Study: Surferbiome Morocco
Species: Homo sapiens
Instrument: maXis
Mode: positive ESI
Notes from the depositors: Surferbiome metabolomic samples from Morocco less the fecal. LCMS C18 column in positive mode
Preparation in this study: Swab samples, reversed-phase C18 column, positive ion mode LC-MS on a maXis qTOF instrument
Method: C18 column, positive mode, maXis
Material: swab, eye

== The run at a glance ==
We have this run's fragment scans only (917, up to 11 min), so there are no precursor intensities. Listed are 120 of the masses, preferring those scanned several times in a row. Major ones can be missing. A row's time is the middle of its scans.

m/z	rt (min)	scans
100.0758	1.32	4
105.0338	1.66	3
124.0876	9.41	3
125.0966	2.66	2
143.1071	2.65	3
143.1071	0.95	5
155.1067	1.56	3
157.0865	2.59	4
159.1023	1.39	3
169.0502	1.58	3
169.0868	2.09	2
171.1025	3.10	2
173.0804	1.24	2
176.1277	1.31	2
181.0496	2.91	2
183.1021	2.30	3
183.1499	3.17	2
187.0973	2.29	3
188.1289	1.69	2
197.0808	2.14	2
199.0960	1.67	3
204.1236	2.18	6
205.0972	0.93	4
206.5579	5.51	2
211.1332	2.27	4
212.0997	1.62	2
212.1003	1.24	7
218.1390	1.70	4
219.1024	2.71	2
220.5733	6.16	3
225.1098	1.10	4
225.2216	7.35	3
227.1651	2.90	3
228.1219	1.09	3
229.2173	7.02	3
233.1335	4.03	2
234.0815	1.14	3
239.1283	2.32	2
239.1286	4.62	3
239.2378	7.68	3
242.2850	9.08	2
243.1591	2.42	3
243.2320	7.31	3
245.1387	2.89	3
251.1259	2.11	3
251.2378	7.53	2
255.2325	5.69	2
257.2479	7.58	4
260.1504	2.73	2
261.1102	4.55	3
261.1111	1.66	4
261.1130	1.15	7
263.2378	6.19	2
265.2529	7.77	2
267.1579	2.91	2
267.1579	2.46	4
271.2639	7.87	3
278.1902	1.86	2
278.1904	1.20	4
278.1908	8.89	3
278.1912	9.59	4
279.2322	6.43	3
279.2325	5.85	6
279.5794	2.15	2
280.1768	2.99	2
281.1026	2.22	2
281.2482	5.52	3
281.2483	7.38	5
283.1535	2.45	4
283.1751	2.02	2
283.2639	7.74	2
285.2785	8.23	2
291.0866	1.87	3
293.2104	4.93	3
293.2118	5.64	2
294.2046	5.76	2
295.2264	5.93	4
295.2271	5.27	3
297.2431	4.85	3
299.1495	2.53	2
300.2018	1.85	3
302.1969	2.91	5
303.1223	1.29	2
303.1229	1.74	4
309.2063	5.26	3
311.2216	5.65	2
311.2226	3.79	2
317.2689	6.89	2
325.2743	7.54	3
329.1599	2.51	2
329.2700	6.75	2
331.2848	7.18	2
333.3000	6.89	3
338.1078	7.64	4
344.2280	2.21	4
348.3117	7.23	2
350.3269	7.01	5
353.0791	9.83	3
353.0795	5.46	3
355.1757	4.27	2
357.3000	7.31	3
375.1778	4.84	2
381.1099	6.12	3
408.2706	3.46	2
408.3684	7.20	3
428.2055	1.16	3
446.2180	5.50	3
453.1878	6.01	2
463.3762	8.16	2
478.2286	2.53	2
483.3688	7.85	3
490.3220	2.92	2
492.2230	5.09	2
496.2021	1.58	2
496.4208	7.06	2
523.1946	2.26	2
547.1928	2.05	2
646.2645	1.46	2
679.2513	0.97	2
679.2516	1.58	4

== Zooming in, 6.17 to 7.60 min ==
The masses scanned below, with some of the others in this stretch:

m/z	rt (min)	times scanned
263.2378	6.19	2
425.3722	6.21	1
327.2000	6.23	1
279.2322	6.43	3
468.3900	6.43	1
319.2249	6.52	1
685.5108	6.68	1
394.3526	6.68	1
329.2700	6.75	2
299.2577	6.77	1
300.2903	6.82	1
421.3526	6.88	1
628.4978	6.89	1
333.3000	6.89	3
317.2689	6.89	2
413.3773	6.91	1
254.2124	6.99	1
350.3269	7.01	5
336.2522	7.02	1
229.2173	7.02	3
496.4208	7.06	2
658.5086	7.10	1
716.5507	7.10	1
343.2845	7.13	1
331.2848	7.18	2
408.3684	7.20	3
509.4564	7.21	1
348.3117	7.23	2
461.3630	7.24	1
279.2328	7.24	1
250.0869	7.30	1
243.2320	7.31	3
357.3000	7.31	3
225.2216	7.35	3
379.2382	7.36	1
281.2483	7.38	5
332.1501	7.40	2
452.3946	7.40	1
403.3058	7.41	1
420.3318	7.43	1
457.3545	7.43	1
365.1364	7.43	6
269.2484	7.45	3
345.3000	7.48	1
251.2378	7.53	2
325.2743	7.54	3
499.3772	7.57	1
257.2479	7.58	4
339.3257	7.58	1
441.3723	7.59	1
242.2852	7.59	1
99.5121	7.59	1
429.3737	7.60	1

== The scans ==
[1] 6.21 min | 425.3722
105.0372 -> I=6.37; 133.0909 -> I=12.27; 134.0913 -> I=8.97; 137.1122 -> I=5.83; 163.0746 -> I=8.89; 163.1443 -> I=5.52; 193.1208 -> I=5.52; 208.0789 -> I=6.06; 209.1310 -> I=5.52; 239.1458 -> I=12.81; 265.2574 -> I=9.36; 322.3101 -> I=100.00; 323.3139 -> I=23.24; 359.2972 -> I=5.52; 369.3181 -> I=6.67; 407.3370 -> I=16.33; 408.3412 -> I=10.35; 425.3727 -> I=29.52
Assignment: Ion formula probably C25H49N2O3+. A better scan would help confirm this. Confidence 0.52.
Peaks: 163.1443 C7H19N2O2+; 209.1310 C11H17N2O2+; 265.2574 C18H33O+; 322.3101 C21H40NO+; 369.3181 C21H41N2O3+ (C4H8 lost); 425.3727 precursor
Candidates for C25H48N2O3 [M+H]+, with the chance of each: 0.30 CCCCCCCCC=CCCCCCCCC(=O)NCCC[N+](C)(C)CC(=O)[O-]; 0.70 other

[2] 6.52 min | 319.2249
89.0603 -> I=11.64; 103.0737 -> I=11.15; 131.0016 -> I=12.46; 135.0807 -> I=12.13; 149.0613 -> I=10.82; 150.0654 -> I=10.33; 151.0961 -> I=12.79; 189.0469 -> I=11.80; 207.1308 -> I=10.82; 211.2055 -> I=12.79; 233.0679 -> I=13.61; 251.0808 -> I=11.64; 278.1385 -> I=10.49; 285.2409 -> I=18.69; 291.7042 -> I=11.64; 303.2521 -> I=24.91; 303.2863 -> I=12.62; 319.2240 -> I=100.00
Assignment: Ion formula probably C18H32NaO3+. This ion alone may not settle the call. Much of the strong signal is not assigned to this ion.

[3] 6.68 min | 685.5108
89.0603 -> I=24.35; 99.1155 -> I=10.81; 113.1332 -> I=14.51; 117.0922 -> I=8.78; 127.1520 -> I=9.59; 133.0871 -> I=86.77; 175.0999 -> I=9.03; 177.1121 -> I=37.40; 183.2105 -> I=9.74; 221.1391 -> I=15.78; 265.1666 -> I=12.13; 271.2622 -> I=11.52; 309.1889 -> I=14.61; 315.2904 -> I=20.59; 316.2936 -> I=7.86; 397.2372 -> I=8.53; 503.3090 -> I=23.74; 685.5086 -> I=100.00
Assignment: [M+H]+ of C35H72O12; a weak lead is CCCCCCCCCCCCCOCCOCCOCCOCCOCCOCCOCCOCCOCCOCCOCCO or something close to it. Confidence 0.51. Likely class: Organooxygen compounds.
Peaks: 89.0603 C4H9O2+; 113.1332 C8H17+; 117.0922 C6H13O2+; 133.0871 C6H13O3+; 175.0999 C8H15O4+; 177.1121 C8H17O4+; 183.2105 C13H27+; 221.1391 C10H21O5+; 265.1666 C12H25O6+; 309.1889 C21H25O2+; 315.2904 C19H39O3+; 503.3090 C22H47O12+; 685.5086 precursor
Candidates for C35H72O12 [M+H]+, with the chance of each: 0.37 CCCCCCCCCCCCCOCCOCCOCCOCCOCCOCCOCCOCCOCCOCCOCCO; 0.04 CC(C)CCCCCCCCCCOCCOCCOCCOCCOCCOCCOCCOCCOCCOCCOCCO; 0.59 other

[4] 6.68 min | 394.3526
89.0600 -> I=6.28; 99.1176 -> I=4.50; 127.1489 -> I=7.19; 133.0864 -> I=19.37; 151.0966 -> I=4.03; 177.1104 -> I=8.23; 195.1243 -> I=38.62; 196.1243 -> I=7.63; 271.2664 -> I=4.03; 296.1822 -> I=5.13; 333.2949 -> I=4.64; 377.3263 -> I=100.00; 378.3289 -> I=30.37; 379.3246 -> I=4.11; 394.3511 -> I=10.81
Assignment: C21H48NO5+; most likely C21H44O5 as [M+NH4]+. No structure assigned. Confidence 0.88. Likely class: Organooxygen compounds.
Peaks: 99.1176 C7H15+; 127.1489 C9H19+; 151.0966 C6H15O4+; 195.1243 C8H19O5+; 377.3263 C21H45O5+ (NH3 lost)
Candidates for C21H44O5 [M+NH4]+, with the chance of each: 0.25 2-[2-[2-(2-tridecoxyethoxy)ethoxy]ethoxy]ethanol, CCCCCCCCCCCCCOCCOCCOCCOCCO; 0.03 2-[2-[2-[2-(11-methyldodecoxy)ethoxy]ethoxy]ethoxy]ethanol, CC(C)CCCCCCCCCCOCCOCCOCCOCCO; 0.72 other

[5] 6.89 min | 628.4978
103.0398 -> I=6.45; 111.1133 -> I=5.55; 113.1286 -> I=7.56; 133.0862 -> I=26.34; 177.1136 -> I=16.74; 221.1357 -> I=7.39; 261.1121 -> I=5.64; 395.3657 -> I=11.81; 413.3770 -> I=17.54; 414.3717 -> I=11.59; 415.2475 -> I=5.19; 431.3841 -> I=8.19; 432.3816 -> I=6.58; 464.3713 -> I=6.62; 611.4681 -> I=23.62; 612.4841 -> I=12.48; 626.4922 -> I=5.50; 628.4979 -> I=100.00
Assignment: Losses from the precursor: NH3 to 611.4681. Small ions: 103.0398 C4H7O3+. No formula scored well. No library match.

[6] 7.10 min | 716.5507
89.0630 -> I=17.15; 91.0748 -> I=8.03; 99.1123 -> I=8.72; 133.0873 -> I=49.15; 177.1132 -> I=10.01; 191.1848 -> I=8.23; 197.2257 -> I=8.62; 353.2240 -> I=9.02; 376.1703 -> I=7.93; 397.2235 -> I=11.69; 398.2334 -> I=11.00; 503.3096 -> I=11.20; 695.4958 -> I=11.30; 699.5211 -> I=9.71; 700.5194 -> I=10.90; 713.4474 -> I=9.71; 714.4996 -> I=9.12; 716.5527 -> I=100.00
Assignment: Losses from the precursor: NH3 to 699.5211. Small ions: 91.0748 C4H11O2+. No formula scored well. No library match.

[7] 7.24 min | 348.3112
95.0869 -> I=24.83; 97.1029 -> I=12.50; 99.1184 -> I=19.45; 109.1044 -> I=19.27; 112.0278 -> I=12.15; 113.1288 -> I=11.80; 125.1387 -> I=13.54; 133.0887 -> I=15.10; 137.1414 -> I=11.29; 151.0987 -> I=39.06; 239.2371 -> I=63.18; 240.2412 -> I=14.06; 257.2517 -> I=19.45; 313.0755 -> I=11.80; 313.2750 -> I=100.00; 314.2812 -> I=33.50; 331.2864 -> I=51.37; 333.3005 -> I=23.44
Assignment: Ion formula probably C19H42NO4+. Confidence 0.85.
Peaks: 95.0869 C7H11+; 97.1029 C7H13+; 99.1184 C7H15+; 151.0987 C6H15O4+; 239.2371 C16H31O+; 257.2517 C16H33O2+ (C3H9NO2 lost); 313.2750 C19H37O3+ (H2O + NH3 lost); 331.2864 C19H39O4+ (NH3 lost)

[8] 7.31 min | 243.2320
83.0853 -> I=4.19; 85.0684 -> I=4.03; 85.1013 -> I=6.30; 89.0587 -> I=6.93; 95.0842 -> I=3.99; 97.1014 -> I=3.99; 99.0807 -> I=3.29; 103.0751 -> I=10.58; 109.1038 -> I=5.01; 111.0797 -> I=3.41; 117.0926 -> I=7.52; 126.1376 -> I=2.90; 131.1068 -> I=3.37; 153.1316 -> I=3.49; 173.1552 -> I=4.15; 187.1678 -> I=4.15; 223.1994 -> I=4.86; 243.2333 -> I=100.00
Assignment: Ion formula probably C15H31O2+.

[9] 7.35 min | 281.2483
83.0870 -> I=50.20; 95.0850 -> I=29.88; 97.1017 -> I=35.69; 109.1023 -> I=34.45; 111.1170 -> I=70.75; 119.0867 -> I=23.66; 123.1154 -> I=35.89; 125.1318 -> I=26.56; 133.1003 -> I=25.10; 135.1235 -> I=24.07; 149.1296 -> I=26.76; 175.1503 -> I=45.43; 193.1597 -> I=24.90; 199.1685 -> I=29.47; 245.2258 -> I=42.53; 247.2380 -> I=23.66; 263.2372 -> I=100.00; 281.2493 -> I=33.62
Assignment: Composition C18H33O2+; not identified further.

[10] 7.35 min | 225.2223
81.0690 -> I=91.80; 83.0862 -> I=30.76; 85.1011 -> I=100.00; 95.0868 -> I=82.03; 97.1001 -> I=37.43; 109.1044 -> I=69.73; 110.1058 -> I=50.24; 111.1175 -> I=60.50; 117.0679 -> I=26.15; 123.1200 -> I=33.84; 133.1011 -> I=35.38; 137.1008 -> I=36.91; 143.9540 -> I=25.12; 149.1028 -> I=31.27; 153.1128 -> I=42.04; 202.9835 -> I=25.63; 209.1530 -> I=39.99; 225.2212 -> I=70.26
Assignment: Ion formula probably C15H29O+.

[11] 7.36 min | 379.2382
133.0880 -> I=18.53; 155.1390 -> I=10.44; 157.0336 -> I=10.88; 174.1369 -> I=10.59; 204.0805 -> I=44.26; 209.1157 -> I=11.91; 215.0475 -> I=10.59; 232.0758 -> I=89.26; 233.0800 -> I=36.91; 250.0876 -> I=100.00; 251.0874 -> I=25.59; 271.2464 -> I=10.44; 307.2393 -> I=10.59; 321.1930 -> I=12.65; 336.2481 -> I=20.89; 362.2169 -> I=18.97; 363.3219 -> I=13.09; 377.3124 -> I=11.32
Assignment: [M+NH4]+ of C24H27NO2; probably Octocrylene, CCCCC(CC)COC(=O)C(C#N)=C(c1ccccc1)c1ccccc1 or a near isomer.

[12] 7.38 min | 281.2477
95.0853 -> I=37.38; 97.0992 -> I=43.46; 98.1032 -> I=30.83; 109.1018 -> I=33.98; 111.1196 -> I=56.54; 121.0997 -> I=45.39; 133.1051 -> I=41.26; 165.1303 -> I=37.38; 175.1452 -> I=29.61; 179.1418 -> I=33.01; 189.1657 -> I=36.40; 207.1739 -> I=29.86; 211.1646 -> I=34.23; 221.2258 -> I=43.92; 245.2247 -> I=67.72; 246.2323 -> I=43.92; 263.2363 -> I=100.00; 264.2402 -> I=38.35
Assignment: Ion formula probably C18H33O2+.

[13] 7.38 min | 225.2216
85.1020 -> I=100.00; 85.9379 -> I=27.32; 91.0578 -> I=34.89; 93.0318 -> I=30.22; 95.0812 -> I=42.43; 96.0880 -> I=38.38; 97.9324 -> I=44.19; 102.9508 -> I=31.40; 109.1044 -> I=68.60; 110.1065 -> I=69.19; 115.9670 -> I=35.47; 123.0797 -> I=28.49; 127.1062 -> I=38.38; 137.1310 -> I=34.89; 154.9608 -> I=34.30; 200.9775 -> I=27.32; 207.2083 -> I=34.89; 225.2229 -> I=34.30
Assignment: Composition C15H29O+; not identified further. A better scan would help confirm this. Much of the strong signal is not assigned to this ion.

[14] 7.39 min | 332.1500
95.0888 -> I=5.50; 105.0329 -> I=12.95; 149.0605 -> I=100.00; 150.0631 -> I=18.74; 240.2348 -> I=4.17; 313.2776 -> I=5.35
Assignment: Tentatively Diethylene glycol dibenzoate, O=C(OCCOCCOC(=O)c1ccccc1)c1ccccc1 (C18H18O5, [M+NH4]+). Confidence 0.64. Likely class: Benzene and substituted derivatives. A better scan would help confirm this.
Peaks: 105.0329 C7H5O+; 149.0605 C9H9O2+
Candidates for C18H18O5 [M+NH4]+, with the chance of each: 0.64 Diethylene glycol dibenzoate, O=C(OCCOCCOC(=O)c1ccccc1)c1ccccc1; 0.36 other

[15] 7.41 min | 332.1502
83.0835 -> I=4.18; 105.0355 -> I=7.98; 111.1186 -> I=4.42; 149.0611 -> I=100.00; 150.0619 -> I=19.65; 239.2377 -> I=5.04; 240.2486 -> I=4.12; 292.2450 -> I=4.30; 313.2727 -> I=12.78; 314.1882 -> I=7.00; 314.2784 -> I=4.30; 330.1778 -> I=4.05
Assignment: Ion formula probably C18H22NO5+. Confidence 0.53.
Peaks: 105.0355 C7H5O+; 111.1186 C8H15+; 149.0611 C9H9O2+

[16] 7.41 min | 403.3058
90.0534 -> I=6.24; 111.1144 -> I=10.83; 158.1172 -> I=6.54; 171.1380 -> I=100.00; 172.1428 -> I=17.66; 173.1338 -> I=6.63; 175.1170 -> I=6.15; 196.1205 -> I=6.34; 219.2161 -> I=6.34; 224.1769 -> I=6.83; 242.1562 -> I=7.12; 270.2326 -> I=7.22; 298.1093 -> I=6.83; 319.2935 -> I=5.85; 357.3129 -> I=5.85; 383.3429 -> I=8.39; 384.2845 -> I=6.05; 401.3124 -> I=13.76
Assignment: [M+H]+ of C22H42O6; a weak lead is Triethylene glycol bis(2-ethylhexanoate), CCCCC(CC)C(=O)OCCOCCOCCOC(=O)C(CC)CCCC or something close to it. A better scan would help confirm this. Confidence 0.53.
Peaks: 171.1380 C10H19O2+; 173.1338 C13H17+
Candidates for C22H42O6 [M+H]+, with the chance of each: 0.29 Triethylene glycol bis(2-ethylhexanoate), CCCCC(CC)C(=O)OCCOCCOCCOC(=O)C(CC)CCCC; 0.05 2-[2-(2-octanoyloxyethoxy)ethoxy]ethyl octanoate, CCCCCCCC(=O)OCCOCCOCCOC(=O)CCCCCCC; 0.03 CC(C)(C)CCCC(=O)OCCOCCOCCOC(=O)CCCC(C)(C)C; 0.03 2-[2-[2-(2-ethylhexanoyloxy)ethoxy]ethoxy]ethyl octanoate, CCCCCCCC(=O)OCCOCCOCCOC(=O)C(CC)CCCC; 0.03 CC(C)CCCCC(=O)OCCOCCOCCOC(=O)CCCCC(C)C; 0.57 other

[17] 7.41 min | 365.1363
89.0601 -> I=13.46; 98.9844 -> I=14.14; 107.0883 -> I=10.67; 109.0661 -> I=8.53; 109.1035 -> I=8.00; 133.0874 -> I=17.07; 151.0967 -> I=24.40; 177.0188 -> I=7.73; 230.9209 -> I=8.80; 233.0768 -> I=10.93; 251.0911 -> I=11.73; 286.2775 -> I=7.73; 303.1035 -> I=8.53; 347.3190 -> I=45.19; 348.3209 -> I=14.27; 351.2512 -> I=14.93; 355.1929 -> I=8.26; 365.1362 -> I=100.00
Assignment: Ion formula probably C20H22NaO5+. This ion alone may not settle the call.

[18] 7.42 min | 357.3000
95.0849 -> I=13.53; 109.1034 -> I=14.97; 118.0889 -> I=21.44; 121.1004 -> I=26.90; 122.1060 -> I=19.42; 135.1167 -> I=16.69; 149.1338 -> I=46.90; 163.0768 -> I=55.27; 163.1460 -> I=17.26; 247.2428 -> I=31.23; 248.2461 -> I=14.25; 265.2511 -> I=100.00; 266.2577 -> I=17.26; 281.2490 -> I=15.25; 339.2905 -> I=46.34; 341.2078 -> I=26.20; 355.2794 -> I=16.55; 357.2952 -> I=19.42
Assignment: Ion formula probably C21H41O4+.

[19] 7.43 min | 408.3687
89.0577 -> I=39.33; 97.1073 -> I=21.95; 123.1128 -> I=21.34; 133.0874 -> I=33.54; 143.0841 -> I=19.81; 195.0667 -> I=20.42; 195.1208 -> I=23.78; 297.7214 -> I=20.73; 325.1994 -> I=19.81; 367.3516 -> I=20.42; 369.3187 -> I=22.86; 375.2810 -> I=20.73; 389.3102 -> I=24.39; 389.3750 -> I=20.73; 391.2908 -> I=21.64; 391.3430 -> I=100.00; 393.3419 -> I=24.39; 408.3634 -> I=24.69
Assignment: Ion formula probably C22H50NO5+. A better scan would help confirm this. Much of the strong signal is not assigned to this ion.

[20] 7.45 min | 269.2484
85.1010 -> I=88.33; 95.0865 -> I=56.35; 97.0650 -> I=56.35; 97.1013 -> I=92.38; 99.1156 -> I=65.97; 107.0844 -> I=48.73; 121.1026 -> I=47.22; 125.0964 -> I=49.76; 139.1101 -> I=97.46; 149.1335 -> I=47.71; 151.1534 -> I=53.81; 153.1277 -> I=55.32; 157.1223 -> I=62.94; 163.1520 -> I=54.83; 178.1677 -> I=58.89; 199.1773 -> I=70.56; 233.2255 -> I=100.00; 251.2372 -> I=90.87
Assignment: Ion formula probably C17H33O2+.

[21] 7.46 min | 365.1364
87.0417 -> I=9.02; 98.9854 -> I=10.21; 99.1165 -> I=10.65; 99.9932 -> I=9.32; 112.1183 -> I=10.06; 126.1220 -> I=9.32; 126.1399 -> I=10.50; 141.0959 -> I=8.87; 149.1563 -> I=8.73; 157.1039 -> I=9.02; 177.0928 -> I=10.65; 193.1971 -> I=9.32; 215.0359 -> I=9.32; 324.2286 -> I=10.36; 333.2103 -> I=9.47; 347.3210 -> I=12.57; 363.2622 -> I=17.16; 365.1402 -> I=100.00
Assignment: Ion formula probably C20H22NaO5+. This ion alone may not settle the call.

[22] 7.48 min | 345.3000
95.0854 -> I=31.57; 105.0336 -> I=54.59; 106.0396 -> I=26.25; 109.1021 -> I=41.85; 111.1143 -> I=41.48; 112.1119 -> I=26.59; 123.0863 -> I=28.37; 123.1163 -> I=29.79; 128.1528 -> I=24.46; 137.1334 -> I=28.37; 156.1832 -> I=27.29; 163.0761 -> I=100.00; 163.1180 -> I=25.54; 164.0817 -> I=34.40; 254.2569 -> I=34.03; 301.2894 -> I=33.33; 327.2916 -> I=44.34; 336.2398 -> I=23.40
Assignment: Composition C20H41O4+; not identified further. A better scan would help confirm this. Much of the strong signal is not assigned to this ion.

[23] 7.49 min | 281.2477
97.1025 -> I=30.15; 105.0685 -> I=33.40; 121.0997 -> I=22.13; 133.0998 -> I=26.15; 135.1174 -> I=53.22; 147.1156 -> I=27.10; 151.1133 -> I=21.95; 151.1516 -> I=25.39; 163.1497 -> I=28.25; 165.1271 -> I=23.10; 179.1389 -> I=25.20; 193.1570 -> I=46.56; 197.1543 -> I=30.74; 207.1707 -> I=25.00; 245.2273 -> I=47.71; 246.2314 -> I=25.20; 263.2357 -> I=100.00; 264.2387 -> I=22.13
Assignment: Composition C18H33O2+; not identified further.

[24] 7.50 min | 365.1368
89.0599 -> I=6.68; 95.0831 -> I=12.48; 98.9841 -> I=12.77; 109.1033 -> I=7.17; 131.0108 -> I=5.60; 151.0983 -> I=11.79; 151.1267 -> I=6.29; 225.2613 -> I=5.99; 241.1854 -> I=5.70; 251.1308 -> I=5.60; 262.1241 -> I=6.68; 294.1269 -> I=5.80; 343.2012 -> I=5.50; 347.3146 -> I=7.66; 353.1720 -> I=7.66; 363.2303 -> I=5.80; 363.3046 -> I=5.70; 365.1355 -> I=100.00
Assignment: Composition C20H22NaO5+; not identified further. This ion alone may not settle the call.

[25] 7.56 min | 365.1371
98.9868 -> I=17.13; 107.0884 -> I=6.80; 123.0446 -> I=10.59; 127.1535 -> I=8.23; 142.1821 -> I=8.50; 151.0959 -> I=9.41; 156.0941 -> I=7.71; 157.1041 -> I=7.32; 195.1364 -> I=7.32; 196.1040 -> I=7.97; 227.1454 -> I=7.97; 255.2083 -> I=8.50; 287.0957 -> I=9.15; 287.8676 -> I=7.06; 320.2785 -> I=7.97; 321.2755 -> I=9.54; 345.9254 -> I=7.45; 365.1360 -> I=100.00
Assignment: Ion formula probably C20H22NaO5+. This ion alone may not settle the call.

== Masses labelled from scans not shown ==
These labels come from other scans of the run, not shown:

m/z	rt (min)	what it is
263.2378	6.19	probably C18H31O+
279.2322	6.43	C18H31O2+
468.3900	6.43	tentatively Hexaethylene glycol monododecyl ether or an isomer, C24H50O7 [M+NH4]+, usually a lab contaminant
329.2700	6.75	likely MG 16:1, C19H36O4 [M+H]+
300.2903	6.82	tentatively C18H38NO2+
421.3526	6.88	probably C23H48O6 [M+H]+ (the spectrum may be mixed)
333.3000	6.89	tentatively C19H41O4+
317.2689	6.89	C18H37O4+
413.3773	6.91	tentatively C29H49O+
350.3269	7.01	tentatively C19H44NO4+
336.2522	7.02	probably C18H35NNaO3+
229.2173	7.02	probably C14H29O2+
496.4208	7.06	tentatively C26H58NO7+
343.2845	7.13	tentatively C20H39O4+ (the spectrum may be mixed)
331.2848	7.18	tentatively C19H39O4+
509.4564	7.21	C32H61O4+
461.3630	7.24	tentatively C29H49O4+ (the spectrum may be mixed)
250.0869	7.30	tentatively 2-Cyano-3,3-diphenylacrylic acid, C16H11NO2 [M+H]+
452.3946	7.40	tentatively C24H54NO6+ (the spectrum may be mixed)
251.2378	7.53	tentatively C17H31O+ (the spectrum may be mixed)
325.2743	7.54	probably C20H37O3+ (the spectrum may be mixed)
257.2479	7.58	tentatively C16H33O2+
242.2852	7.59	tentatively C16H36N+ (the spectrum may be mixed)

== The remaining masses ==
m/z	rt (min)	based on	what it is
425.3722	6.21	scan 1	tentatively C25H49N2O3+
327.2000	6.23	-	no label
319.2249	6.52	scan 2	tentatively C18H32NaO3+ (the spectrum may be mixed)
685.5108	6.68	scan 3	tentatively CCCCCCCCCCCCCOCCOCCOCCOCCOCCOCCOCCOCCOCCOCCOCCO or an isomer, C35H72O12 [M+H]+, usually a lab contaminant
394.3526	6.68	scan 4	probably C21H44O5 [M+NH4]+
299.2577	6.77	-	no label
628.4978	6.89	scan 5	no label
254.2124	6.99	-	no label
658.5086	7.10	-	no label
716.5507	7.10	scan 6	no label
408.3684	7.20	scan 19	tentatively C22H50NO5+ (the spectrum may be mixed)
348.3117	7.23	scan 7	tentatively C19H42NO4+
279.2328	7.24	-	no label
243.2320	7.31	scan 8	tentatively C15H31O2+
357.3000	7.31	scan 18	tentatively C21H41O4+
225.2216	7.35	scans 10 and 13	tentatively C15H29O+
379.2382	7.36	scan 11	likely Octocrylene or an isomer, C24H27NO2 [M+NH4]+, usually a lab contaminant
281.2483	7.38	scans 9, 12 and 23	probably C18H33O2+
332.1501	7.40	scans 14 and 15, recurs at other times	tentatively Diethylene glycol dibenzoate, C18H18O5 [M+NH4]+, usually a lab contaminant (perhaps background, or a peak's tail)
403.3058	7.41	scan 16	tentatively Triethylene glycol bis(2-ethylhexanoate) or an isomer, C22H42O6 [M+H]+, usually a lab contaminant
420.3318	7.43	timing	probably [M+NH4]+ of the molecule that gives 403.3058 (tentatively Triethylene glycol bis(2-ethylhexanoate) or an isomer), usually a lab contaminant
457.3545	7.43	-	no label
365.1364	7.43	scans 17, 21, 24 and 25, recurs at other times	tentatively C20H22NaO5+ (perhaps background, or a peak's tail)
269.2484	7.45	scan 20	tentatively C17H33O2+
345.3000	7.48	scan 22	probably C20H41O4+ (the spectrum may be mixed)
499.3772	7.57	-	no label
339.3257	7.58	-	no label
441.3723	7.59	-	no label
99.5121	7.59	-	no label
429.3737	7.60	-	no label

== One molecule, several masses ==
- At 7.41 min, 2 masses probably come from one molecule, tentatively Triethylene glycol bis(2-ethylhexanoate) or an isomer (C22H42O6), usually a lab contaminant: 403.3058 [M+H]+ and 420.3318 [M+NH4]+.